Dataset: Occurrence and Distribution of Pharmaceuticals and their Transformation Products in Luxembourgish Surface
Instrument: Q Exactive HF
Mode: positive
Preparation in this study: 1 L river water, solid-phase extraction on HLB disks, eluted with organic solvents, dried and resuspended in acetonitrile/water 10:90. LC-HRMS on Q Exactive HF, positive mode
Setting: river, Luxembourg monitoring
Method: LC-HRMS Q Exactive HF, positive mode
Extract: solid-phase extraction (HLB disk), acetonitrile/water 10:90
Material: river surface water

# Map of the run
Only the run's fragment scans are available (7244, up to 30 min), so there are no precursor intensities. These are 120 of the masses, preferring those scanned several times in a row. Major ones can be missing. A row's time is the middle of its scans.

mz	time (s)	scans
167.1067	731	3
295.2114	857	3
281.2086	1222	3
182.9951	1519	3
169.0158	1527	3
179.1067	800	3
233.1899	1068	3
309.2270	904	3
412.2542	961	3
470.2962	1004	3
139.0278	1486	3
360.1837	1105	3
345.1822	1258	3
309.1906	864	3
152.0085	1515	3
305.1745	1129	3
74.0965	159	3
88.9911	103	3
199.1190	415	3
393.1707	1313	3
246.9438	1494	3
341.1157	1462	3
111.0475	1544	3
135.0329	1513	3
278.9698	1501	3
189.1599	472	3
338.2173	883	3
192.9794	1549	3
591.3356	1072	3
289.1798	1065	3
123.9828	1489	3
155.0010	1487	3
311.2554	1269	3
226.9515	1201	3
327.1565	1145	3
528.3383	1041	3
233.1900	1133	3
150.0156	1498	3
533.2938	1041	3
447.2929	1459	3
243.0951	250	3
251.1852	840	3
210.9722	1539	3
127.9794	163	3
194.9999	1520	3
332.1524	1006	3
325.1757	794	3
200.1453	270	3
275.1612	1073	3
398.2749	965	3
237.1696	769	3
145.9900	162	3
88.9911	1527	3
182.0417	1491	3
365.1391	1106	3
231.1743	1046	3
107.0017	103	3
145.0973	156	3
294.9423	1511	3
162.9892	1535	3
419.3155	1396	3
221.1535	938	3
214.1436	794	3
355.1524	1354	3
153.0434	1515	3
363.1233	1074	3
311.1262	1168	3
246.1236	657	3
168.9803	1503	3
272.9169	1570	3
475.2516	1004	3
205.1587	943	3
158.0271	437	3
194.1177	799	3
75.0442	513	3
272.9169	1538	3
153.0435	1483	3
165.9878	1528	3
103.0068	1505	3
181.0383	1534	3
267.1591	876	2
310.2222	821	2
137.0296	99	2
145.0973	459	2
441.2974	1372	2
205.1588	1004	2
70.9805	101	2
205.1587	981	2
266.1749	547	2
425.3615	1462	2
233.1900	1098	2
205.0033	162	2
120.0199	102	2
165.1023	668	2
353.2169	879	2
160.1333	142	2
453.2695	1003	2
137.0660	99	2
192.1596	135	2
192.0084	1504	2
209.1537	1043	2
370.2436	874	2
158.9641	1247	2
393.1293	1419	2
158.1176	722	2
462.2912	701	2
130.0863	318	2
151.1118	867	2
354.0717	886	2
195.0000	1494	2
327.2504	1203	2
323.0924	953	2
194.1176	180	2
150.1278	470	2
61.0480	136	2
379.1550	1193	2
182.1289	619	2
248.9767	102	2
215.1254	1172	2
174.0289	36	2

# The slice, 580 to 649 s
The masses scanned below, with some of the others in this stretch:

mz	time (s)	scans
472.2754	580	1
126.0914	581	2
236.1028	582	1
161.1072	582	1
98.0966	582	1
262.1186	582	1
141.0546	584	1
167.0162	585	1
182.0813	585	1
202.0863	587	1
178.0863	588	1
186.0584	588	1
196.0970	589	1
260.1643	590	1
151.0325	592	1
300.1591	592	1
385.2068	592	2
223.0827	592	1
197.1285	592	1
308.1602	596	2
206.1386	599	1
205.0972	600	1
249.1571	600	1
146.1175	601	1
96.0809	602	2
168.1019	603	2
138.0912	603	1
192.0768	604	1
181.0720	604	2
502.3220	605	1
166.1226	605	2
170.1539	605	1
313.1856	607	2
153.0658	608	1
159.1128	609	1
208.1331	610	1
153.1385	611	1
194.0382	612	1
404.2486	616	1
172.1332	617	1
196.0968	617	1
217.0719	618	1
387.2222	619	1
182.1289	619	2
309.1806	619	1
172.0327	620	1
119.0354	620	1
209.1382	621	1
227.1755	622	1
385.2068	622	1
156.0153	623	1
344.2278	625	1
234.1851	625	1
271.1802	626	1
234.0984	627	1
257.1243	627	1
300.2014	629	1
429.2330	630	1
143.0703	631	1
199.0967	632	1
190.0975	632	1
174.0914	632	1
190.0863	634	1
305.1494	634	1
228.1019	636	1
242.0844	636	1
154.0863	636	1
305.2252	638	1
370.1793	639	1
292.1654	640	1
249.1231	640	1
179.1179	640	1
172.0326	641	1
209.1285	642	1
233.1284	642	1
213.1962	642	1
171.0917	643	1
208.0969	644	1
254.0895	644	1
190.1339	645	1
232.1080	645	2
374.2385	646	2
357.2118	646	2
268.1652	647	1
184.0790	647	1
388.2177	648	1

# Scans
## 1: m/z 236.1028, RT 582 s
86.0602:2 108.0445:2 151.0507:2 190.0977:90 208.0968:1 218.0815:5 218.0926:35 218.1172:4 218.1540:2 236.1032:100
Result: Ion formula probably C11H14N3O3+. The call may need more than this one scan. Confidence 0.71.
Annotated peaks:
m/z 190.0977 C10H12N3O+ (loss of CH2O2)
m/z 218.0926 C11H12N3O2+ (loss of H2O)
m/z 236.1032 C11H14N3O3+ precursor

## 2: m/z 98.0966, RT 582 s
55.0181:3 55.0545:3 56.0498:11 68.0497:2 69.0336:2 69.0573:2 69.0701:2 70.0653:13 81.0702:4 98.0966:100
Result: The ion is C6H12N+. Confidence 1.00.
Annotated peaks:
m/z 55.0545 C4H7+ (loss of C2H5N)
m/z 56.0498 C3H6N+ (loss of C3H6)
m/z 68.0497 C4H6N+ (loss of C2H6)
m/z 69.0701 C5H9+ (loss of CH3N)
m/z 70.0653 C4H8N+ (loss of C2H4)
m/z 81.0702 C6H9+ (loss of NH3)
m/z 98.0966 C6H12N+ precursor

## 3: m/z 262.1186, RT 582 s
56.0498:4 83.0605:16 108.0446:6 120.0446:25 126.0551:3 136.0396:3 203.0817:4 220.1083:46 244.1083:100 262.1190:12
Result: Likely formula C13H15N3O3 ([M+H]+, ion C13H16N3O3+). Confidence 0.98. Likely class: Azoles.
Possible structures for C13H15N3O3 [M+H]+ (probability):
CC(=O)Nc1c(C)n(C)n(-c2cccc(O)c2)c1=O (in silico), p=0.12
CC(=O)Nc1c(C)n(C)n(-c2ccccc2O)c1=O (in silico), p=0.05
other, p=0.83
Annotated peaks:
m/z 83.0605 C4H7N2+
m/z 108.0446 C6H6NO+
m/z 120.0446 C7H6NO+
m/z 203.0817 C11H11N2O2+ (loss of C2H5NO)
m/z 220.1083 C11H14N3O2+ (loss of C2H2O)
m/z 244.1083 C13H14N3O2+ (loss of H2O)
m/z 262.1190 C13H16N3O3+ precursor

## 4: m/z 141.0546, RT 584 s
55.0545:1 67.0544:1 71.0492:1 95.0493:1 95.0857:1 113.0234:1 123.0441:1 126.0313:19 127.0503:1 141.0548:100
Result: Likely formula C7H8O3 ([M+H]+, ion C7H9O3+). Confidence 0.99. Likely class: Pyrans.
Possible structures for C7H8O3 [M+H]+ (probability):
Ethyl maltol, CCc1occc(=O)c1O, p=0.38
3-ethyl-5-hydroxypyran-4-one, CCc1cocc(O)c1=O, p=0.09
2,6-dihydroxy-4-methylcyclohexa-2,5-dien-1-one, CC1C=C(O)C(=O)C(O)=C1, p=0.05
3-Methoxycatechol, COc1cccc(O)c1O, p=0.04
other, p=0.44
Annotated peaks:
m/z 55.0545 C4H7+ (loss of C3H2O3)
m/z 67.0544 C5H7+ (loss of C2H2O3)
m/z 95.0493 C6H7O+ (loss of CH2O2)
m/z 123.0441 C7H7O2+ (loss of H2O)
m/z 126.0313 C6H6O3+•
m/z 141.0548 C7H9O3+ precursor

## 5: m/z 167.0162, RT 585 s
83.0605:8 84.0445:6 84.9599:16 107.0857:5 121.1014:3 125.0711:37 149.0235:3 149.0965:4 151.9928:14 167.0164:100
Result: Ion formula probably C8H7O2S+. This ion alone may not settle the call.

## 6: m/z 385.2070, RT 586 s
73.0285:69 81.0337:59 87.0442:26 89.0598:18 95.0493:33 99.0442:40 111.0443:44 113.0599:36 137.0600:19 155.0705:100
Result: Likely formula C16H32O10 ([M+H]+, ion C16H33O10+). Confidence 0.93.
Annotated peaks:
m/z 73.0285 C3H5O2+
m/z 81.0337 C5H5O+
m/z 87.0442 C4H7O2+
m/z 89.0598 C4H9O2+
m/z 95.0493 C6H7O+
m/z 99.0442 C5H7O2+
m/z 111.0443 C6H7O2+
m/z 113.0599 C6H9O2+
m/z 137.0600 C8H9O2+
m/z 155.0705 C8H11O3+

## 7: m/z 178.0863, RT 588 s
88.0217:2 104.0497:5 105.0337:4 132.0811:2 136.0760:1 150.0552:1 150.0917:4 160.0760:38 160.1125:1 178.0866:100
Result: The ion is C10H12NO2+. Confidence 0.99.
Annotated peaks:
m/z 104.0497 C7H6N+ (loss of C3H6O2)
m/z 105.0337 C7H5O+ (loss of C3H7NO)
m/z 132.0811 C9H10N+ (loss of CH2O2)
m/z 150.0917 C9H12NO+ (loss of CO)
m/z 160.0760 C10H10NO+ (loss of H2O)
m/z 178.0866 C10H12NO2+ precursor

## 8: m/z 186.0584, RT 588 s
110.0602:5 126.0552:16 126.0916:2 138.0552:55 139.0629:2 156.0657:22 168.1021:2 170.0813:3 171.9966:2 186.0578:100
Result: Neutral losses: CH4S to 138.0552. Fragments with one fitting formula: 138.0552 C7H8NO2+, 126.0552 C6H8NO2+, 110.0602 C6H8NO+. Formula: undetermined. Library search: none.

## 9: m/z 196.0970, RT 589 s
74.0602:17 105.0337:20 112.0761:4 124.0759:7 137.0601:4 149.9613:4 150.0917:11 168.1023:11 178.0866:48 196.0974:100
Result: Likely formula C10H13NO3 ([M+H]+, ion C10H14NO3+). Confidence 0.77.
Annotated peaks:
m/z 74.0602 C3H8NO+
m/z 105.0337 C7H5O+ (loss of C3H9NO2)
m/z 112.0761 C6H10NO+ (loss of C4H4O2)
m/z 124.0759 C7H10NO+ (loss of C3H4O2)
m/z 137.0601 C8H9O2+ (loss of C2H5NO)
m/z 150.0917 C9H12NO+ (loss of CH2O2)
m/z 168.1023 C9H14NO2+ (loss of CO)
m/z 178.0866 C10H12NO2+ (loss of H2O)
m/z 196.0974 C10H14NO3+ precursor

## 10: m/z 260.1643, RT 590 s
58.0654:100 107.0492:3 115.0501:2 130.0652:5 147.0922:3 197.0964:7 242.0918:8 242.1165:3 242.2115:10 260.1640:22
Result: Likely formula C16H21NO2 ([M+H]+, ion C16H22NO2+). Confidence 0.79.
Possible structures for C16H21NO2 [M+H]+ (probability):
COc1ccc(C=C2CCC(CN(C)C)C2=O)cc1, p=0.16
COc1ccccc1C=C1CCC(CN(C)C)C1=O, p=0.10
other, p=0.74
Annotated peaks:
m/z 58.0654 C3H8N+
m/z 130.0652 C9H8N+
m/z 197.0964 C14H13O+
m/z 260.1640 C16H22NO2+ precursor

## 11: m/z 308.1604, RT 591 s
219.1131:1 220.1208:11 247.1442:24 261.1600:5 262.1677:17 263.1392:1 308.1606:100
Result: C15H22N3O4+ fits the precursor's mass; [M+H]+ of C15H21N3O4. Structure not assigned.
Annotated peaks:
m/z 219.1131 C12H15N2O2+ (loss of C3H7NO2)
m/z 220.1208 C12H16N2O2+•
m/z 247.1442 C14H19N2O2+ (loss of CH3NO2)
m/z 308.1606 C15H22N3O4+ precursor

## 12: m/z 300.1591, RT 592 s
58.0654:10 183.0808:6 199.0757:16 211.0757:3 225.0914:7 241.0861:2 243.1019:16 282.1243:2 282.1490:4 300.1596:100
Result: Likely formula C18H21NO3 ([M+H]+, ion C18H22NO3+). Confidence 1.00.
Possible structures for C18H21NO3 [M+H]+ (probability):
Codeine, COc1ccc2c3c1OC1C(O)C=CC4C(C2)N(C)CCC341, p=0.27
COC1=CCC2C3Cc4ccc(O)c5c4C2(CCN3C)C1O5, p=0.13
COc1ccc2c3c1OC1C(O)C=CC4C(C)N(C)C2CC341, p=0.12
COc1cc2c(c3c1O3)CC1C3C=CC(O)CC23CCN1C, p=0.09
Pseudocodeine, COc1ccc2c3c1OC1C=CC(O)C4C(C2)N(C)CCC314, p=0.08
other, p=0.31
Annotated peaks:
m/z 58.0654 C3H8N+
m/z 183.0808 C13H11O+
m/z 199.0757 C13H11O2+
m/z 211.0757 C14H11O2+ (loss of C4H11NO)
m/z 225.0914 C15H13O2+ (loss of C3H9NO)
m/z 241.0861 C15H13O3+ (loss of C3H9N)
m/z 243.1019 C15H15O3+ (loss of C3H7N)
m/z 282.1490 C18H20NO2+ (loss of H2O)
m/z 300.1596 C18H22NO3+ precursor

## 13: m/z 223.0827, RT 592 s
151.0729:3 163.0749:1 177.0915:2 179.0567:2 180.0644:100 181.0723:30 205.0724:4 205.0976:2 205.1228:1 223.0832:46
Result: Likely formula C9H10N4O3 ([M+H]+, ion C9H11N4O3+). Confidence 0.95.
Annotated peaks:
m/z 180.0644 C7H8N4O2+•
m/z 181.0723 C7H9N4O2+ (loss of C2H2O)
m/z 205.0724 C9H9N4O2+ (loss of H2O)
m/z 223.0832 C9H11N4O3+ precursor

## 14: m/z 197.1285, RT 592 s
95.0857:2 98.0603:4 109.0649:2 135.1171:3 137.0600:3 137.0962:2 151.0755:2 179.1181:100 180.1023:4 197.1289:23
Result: Likely formula C10H16N2O2 ([M+H]+, ion C10H17N2O2+). Confidence 0.93.
Possible structures for C10H16N2O2 [M+H]+ (probability):
7-(1H-imidazol-5-yl)heptanoic acid, O=C(O)CCCCCCc1cnc[nH]1, p=0.34
7-(1H-imidazol-2-yl)heptanoic acid, O=C(O)CCCCCCc1ncc[nH]1, p=0.04
other, p=0.62
Annotated peaks:
m/z 98.0603 C5H8NO+ (loss of C5H9NO)
m/z 179.1181 C10H15N2O+ (loss of H2O)
m/z 197.1289 C10H17N2O2+ precursor

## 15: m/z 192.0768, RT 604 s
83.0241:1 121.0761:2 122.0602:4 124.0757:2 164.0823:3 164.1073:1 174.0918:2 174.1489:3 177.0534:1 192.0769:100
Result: The ion is C9H10N3O2+. Confidence 0.94.
Annotated peaks:
m/z 83.0241 C3H3N2O+
m/z 121.0761 C7H9N2+ (loss of C2HNO2)
m/z 122.0602 C7H8NO+ (loss of C2H2N2O)
m/z 124.0757 C7H10NO+ (loss of C2N2O)
m/z 164.0823 C8H10N3O+ (loss of CO)
m/z 177.0534 C8H7N3O2+•
m/z 192.0769 C9H10N3O2+ precursor

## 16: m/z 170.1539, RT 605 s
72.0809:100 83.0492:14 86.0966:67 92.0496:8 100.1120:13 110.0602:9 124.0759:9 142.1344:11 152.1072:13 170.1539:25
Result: The ion is C10H20NO+. Confidence 1.00.
Possible structures for C10H19NO [M+H]+ (probability):
CC=C(C)C(=O)NCC(C)CC (in silico), p=0.05
3-methyl-N-(3-methylbutyl)but-2-enamide, CC(C)=CC(=O)NCCC(C)C, p=0.04
CCC(C)CNC(=O)C=C(C)C (in silico), p=0.04
other, p=0.87
Annotated peaks:
m/z 72.0809 C4H10N+ (loss of C6H10O)
m/z 83.0492 C5H7O+ (loss of C5H13N)
m/z 86.0966 C5H12N+ (loss of C5H8O)
m/z 100.1120 C6H14N+ (loss of C4H6O)
m/z 170.1539 C10H20NO+ precursor

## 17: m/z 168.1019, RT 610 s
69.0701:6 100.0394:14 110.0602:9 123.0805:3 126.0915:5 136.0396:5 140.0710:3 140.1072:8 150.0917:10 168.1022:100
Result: The ion is C9H14NO2+. Confidence 1.00.
Annotated peaks:
m/z 69.0701 C5H9+ (loss of C4H5NO2)
m/z 100.0394 C4H6NO2+ (loss of C5H8)
m/z 110.0602 C6H8NO+ (loss of C3H6O)
m/z 123.0805 C8H11O+ (loss of CH3NO)
m/z 126.0915 C7H12NO+ (loss of C2H2O)
m/z 140.0710 C7H10NO2+ (loss of C2H4)
m/z 140.1072 C8H14NO+ (loss of CO)
m/z 150.0917 C9H12NO+ (loss of H2O)
m/z 168.1022 C9H14NO2+ precursor

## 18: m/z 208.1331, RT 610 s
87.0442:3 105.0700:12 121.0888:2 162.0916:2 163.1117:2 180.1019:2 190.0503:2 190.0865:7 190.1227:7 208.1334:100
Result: The ion is C12H18NO2+. Confidence 0.99. Likely class: Carboxylic acids and derivatives.
Annotated peaks:
m/z 87.0442 C4H7O2+
m/z 105.0700 C8H9+
m/z 121.0888 C8H11N+•
m/z 162.0916 C10H12NO+ (loss of C2H6O)
m/z 163.1117 C11H15O+ (loss of CH3NO)
m/z 180.1019 C10H14NO2+ (loss of C2H4)
m/z 190.1227 C12H16NO+ (loss of H2O)
m/z 208.1334 C12H18NO2+ precursor

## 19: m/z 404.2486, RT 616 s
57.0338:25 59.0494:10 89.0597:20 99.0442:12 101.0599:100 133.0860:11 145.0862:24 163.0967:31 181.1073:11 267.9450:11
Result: Likely formula C16H34O10 ([M+NH4]+, ion C16H38NO10+). Confidence 0.97.
Possible structures for C16H34O10 [M+NH4]+ (probability):
OCCOCC(COCCOCC(COCCO)OCCO)OCCO, p=0.14
OCCOCCOCC(O)COCCOCC(O)COCCOCCO (in silico), p=0.06
OCCOCC(COCCO)OCCOC(COCCO)COCCO (in silico), p=0.05
other, p=0.75
Annotated peaks:
m/z 57.0338 C3H5O+
m/z 59.0494 C3H7O+
m/z 89.0597 C4H9O2+
m/z 99.0442 C5H7O2+
m/z 101.0599 C5H9O2+
m/z 133.0860 C6H13O3+
m/z 145.0862 C7H13O3+
m/z 163.0967 C7H15O4+
m/z 181.1073 C7H17O5+

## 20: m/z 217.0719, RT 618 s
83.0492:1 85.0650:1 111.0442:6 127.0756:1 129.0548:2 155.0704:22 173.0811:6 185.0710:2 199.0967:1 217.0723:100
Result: Fragments with one fitting formula: 155.0704 C8H11O3+, 129.0548 C6H9O3+, 127.0756 C7H11O2+, 111.0442 C6H7O2+, 85.0650 C5H9O+, 83.0492 C5H7O+. Formula: undetermined. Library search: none.

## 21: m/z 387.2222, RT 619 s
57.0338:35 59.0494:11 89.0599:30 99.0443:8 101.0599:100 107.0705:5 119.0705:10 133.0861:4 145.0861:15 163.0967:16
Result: Comes out with scan 19, and together they fit one molecule, C16H34O10, as [M+NH4]+ there and [M+H]+ here. That would make the ion C16H35O10+.
Possible structures for C16H34O10 [M+H]+ (probability):
OCCOCCOCC(O)COCCOCC(O)COCCOCCO (in silico), p=0.11
OCCOCC(COCCOCC(COCCO)OCCO)OCCO, p=0.05
other, p=0.84
Annotated peaks:
m/z 57.0338 C3H5O+
m/z 59.0494 C3H7O+
m/z 89.0599 C4H9O2+
m/z 99.0443 C5H7O2+
m/z 101.0599 C5H9O2+
m/z 107.0705 C4H11O3+
m/z 119.0705 C5H11O3+
m/z 133.0861 C6H13O3+
m/z 145.0861 C7H13O3+
m/z 163.0967 C7H15O4+

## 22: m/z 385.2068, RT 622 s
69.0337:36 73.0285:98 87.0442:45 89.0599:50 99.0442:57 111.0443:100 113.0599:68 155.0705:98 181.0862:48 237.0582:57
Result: Likely formula C16H32O10 ([M+H]+, ion C16H33O10+). Confidence 0.91.
Annotated peaks:
m/z 69.0337 C4H5O+
m/z 73.0285 C3H5O2+
m/z 87.0442 C4H7O2+
m/z 89.0599 C4H9O2+
m/z 99.0442 C5H7O2+
m/z 111.0443 C6H7O2+
m/z 113.0599 C6H9O2+
m/z 155.0705 C8H11O3+
m/z 181.0862 C10H13O3+

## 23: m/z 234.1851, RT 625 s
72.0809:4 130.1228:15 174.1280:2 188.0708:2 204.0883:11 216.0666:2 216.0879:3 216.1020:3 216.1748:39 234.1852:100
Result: Likely formula C15H23NO ([M+H]+, ion C15H24NO+). Confidence 0.84.
Possible structures for C15H23NO [M+H]+ (probability):
CCC=CCCCNCC(O)c1ccccc1, p=0.14
other, p=0.86
Annotated peaks:
m/z 72.0809 C4H10N+
m/z 130.1228 C7H16NO+
m/z 174.1280 C12H16N+ (loss of C3H8O)
m/z 216.1748 C15H22N+ (loss of H2O)
m/z 234.1852 C15H24NO+ precursor

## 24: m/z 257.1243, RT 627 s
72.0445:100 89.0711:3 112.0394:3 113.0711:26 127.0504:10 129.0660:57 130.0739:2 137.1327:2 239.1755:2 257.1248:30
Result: The ion is C10H17N4O4+. Confidence 0.99.
Annotated peaks:
m/z 72.0445 C3H6NO+
m/z 113.0711 C5H9N2O+
m/z 127.0504 C5H7N2O2+
m/z 129.0660 C5H9N2O2+
m/z 257.1248 C10H17N4O4+ precursor

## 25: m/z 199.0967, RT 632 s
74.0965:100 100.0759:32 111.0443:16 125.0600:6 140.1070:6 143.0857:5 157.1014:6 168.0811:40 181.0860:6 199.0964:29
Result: Ion formula probably C10H15O4+. This ion alone may not settle the call.

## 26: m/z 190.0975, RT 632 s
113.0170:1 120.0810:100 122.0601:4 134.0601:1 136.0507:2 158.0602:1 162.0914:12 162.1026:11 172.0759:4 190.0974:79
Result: The ion is C10H12N3O+. Confidence 1.00.
Annotated peaks:
m/z 120.0810 C8H10N+ (loss of C2H2N2O)
m/z 162.1026 C9H12N3+ (loss of CO)
m/z 190.0974 C10H12N3O+ precursor

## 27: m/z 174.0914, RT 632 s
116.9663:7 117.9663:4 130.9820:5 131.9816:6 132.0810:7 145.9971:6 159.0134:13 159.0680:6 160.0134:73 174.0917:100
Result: Ion formula probably C11H12NO+. Possibly formed in the source.

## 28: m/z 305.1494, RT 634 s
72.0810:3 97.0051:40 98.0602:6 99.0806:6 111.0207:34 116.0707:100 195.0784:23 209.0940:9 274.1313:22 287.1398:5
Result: Fragments with one fitting formula: 116.0707 C5H10NO2+, 99.0806 C6H11O+, 98.0602 C5H8NO+. Formula: undetermined. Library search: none.

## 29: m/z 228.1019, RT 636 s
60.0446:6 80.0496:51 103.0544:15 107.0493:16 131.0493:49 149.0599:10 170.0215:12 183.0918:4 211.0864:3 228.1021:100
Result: The ion is C14H14NO2+. Confidence 1.00.
Annotated peaks:
m/z 60.0446 C2H6NO+
m/z 80.0496 C5H6N+
m/z 103.0544 C8H7+
m/z 107.0493 C7H7O+
m/z 131.0493 C9H7O+ (loss of C5H7NO)
m/z 149.0599 C9H9O2+ (loss of C5H5N)
m/z 228.1021 C14H14NO2+ precursor

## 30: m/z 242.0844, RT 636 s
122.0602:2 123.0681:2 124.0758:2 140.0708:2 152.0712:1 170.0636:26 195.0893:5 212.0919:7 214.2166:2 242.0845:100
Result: Fragments with one fitting formula: 152.0712 C8H10NO2+, 140.0708 C7H10NO2+, 124.0758 C7H10NO+, 122.0602 C7H8NO+. Tentative formulas, best first: C11H16NO3S+, score 0.45. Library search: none.

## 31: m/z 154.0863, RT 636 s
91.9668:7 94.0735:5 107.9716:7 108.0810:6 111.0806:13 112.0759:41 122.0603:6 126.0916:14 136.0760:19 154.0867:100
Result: The ion is C8H12NO2+. Confidence 0.99.
Annotated peaks:
m/z 108.0810 C7H10N+ (loss of CH2O2)
m/z 111.0806 C7H11O+ (loss of HNCO)
m/z 112.0759 C6H10NO+ (loss of C2H2O)
m/z 122.0603 C7H8NO+ (loss of CH4O)
m/z 126.0916 C7H12NO+ (loss of CO)
m/z 136.0760 C8H10NO+ (loss of H2O)
m/z 154.0867 C8H12NO2+ precursor

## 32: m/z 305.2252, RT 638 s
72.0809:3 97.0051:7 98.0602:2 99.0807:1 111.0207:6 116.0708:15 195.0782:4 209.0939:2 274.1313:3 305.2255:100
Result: Fragments with one fitting formula: 116.0708 C5H10NO2+, 99.0807 C6H11O+, 98.0602 C5H8NO+, 72.0809 C4H10N+. Formula: undetermined. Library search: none.

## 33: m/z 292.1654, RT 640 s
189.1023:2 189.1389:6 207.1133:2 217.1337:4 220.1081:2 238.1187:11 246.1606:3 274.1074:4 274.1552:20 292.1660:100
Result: Likely formula C15H21N3O3 ([M+H]+, ion C15H22N3O3+). Confidence 0.84.
Annotated peaks:
m/z 189.1023 C11H13N2O+
m/z 189.1389 C12H17N2+
m/z 207.1133 C11H15N2O2+ (loss of C4H7NO)
m/z 217.1337 C13H17N2O+ (loss of C2H5NO2)
m/z 220.1081 C11H14N3O2+ (loss of C4H8O)
m/z 238.1187 C11H16N3O3+ (loss of C4H6)
m/z 246.1606 C14H20N3O+ (loss of CH2O2)
m/z 274.1552 C15H20N3O2+ (loss of H2O)
m/z 292.1660 C15H22N3O3+ precursor

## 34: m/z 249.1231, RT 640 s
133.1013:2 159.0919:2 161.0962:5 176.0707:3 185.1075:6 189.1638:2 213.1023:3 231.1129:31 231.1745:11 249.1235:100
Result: Ion formula probably C13H17N2O3+. Confidence 0.63.
Annotated peaks:
m/z 133.1013 C10H13+
m/z 159.0919 C10H11N2+ (loss of C3H6O3)
m/z 161.0962 C11H13O+ (loss of C2H4N2O2)
m/z 176.0707 C10H10NO2+ (loss of C3H7NO)
m/z 185.1075 C12H13N2+ (loss of CH2O2 + H2O)
m/z 213.1023 C13H13N2O+ (loss of 2 H2O)
m/z 231.1129 C13H15N2O2+ (loss of H2O)
m/z 249.1235 C13H17N2O3+ precursor

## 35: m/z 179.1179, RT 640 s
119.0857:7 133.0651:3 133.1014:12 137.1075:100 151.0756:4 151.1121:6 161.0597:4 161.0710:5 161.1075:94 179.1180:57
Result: The ion is C10H15N2O+. Confidence 1.00.
Annotated peaks:
m/z 119.0857 C9H11+ (loss of CH4N2O)
m/z 137.1075 C8H13N2+ (loss of C2H2O)
m/z 161.1075 C10H13N2+ (loss of H2O)
m/z 179.1180 C10H15N2O+ precursor

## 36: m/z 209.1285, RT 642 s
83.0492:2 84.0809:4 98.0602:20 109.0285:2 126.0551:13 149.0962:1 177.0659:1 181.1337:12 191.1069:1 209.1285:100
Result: The ion is C11H17N2O2+. Confidence 0.93.
Annotated peaks:
m/z 83.0492 C5H7O+
m/z 84.0809 C5H10N+
m/z 98.0602 C5H8NO+
m/z 109.0285 C6H5O2+
m/z 126.0551 C6H8NO2+ (loss of C5H9N)
m/z 149.0962 C10H13O+ (loss of CH4N2O)
m/z 181.1337 C10H17N2O+ (loss of CO)
m/z 209.1285 C11H17N2O2+ precursor

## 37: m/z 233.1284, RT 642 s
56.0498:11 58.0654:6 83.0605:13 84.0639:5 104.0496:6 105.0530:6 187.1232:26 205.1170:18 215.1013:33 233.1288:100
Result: Neutral losses: CH2O2 to 187.1232. Fragments with one fitting formula: 104.0496 C7H6N+, 83.0605 C4H7N2+, 58.0654 C3H8N+, 56.0498 C3H6N+. Formula: undetermined. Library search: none.

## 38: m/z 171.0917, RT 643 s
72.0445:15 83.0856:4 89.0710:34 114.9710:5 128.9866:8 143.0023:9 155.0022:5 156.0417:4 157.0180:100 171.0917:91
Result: Formula: undetermined. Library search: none.

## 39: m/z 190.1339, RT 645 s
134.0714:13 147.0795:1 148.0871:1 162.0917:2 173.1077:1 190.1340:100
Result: The ion is C11H16N3+. Confidence 0.99.
Annotated peaks:
m/z 134.0714 C7H8N3+ (loss of C4H8)
m/z 148.0871 C8H10N3+ (loss of C3H6)
m/z 173.1077 C11H13N2+ (loss of NH3)
m/z 190.1340 C11H16N3+ precursor

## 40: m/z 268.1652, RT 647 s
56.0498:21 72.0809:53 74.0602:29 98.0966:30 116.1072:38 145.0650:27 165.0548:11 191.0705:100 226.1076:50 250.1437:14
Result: Fragments with one fitting formula: 116.1072 C6H14NO+, 98.0966 C6H12N+, 74.0602 C3H8NO+, 72.0809 C4H10N+, 56.0498 C3H6N+. Formula: undetermined. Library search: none.

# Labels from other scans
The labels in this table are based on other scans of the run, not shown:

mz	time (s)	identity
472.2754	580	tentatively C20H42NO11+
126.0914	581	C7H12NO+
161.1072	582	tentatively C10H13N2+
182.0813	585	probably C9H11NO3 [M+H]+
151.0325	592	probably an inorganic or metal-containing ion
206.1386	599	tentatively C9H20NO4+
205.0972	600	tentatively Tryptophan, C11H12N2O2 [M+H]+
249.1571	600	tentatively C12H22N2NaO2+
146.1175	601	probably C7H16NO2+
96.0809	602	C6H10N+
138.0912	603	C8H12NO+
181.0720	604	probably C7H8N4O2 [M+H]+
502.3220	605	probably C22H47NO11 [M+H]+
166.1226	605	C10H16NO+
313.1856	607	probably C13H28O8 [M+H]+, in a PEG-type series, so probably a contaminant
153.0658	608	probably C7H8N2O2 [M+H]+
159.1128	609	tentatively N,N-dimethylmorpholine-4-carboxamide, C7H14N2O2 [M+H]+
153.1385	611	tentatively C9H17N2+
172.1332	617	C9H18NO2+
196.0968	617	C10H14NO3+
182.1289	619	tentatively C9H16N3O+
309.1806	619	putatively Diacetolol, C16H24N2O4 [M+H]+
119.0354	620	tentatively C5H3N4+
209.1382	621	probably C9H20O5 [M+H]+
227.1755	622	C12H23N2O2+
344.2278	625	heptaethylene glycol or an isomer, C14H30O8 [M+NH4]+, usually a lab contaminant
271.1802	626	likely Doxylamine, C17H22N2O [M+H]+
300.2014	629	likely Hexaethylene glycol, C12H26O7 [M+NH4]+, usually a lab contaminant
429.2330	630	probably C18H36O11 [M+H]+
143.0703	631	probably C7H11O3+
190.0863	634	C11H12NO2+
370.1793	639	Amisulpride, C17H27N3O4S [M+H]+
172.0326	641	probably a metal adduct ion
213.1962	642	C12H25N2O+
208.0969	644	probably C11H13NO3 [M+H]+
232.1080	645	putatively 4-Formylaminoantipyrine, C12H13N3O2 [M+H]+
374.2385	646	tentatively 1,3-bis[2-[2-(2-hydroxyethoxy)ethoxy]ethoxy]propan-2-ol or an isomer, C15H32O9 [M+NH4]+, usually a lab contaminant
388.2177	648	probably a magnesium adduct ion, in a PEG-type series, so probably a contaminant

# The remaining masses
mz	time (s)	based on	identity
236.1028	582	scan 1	tentatively C11H14N3O3+
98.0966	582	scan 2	C6H12N+
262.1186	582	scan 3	probably C13H15N3O3 [M+H]+
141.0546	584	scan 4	probably C7H8O3 [M+H]+
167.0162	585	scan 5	tentatively C8H7O2S+
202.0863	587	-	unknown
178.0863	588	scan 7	C10H12NO2+
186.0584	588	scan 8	unknown
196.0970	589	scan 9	probably C10H13NO3 [M+H]+
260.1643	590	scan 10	probably C16H21NO2 [M+H]+
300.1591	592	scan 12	probably C18H21NO3 [M+H]+
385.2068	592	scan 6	probably C16H32O10 [M+H]+
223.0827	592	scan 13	probably C9H10N4O3 [M+H]+
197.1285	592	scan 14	probably C10H16N2O2 [M+H]+
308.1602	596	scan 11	probably C15H21N3O4 [M+H]+
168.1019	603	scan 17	C9H14NO2+
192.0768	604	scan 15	C9H10N3O2+
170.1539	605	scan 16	C10H20NO+
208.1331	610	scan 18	C12H18NO2+
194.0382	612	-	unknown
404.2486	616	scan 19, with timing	probably [M+NH4]+ of the molecule that gives 387.2222 (C16H34O10)
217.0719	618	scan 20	unknown
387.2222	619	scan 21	probably C16H34O10 [M+H]+
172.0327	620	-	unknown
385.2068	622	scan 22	probably C16H32O10 [M+H]+
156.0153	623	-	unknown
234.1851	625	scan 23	probably C15H23NO [M+H]+
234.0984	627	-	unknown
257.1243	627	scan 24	C10H17N4O4+
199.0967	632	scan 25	tentatively C10H15O4+
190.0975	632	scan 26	C10H12N3O+
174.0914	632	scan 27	tentatively C11H12NO+
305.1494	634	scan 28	unknown
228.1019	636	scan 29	C14H14NO2+
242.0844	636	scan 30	unknown
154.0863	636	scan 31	C8H12NO2+
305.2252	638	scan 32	unknown
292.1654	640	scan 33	probably C15H21N3O3 [M+H]+
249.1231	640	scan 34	tentatively C13H17N2O3+
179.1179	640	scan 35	C10H15N2O+
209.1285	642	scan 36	C11H17N2O2+
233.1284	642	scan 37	unknown
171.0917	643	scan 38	unknown
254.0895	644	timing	probably [M+Na]+ of the molecule that gives 232.1080 (putatively 4-Formylaminoantipyrine)
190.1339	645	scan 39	C11H16N3+
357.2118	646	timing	probably [M+H]+ of the molecule that gives 374.2385 (C15H32O9), usually a lab contaminant
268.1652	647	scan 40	unknown
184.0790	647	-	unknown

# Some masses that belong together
- At 619 s, 2 masses probably come from one molecule, C16H34O10: 387.2222 [M+H]+ and 404.2486 [M+NH4]+.
- At 645 s, 2 masses probably come from one molecule, putatively 4-Formylaminoantipyrine (C12H13N3O2): 232.1080 [M+H]+ and 254.0895 [M+Na]+.
- At 646 s, 2 masses probably come from one molecule, tentatively 1,3-bis[2-[2-(2-hydroxyethoxy)ethoxy]ethoxy]propan-2-ol or an isomer (C15H32O9), usually a lab contaminant: 374.2385 [M+NH4]+ and 357.2118 [M+H]+.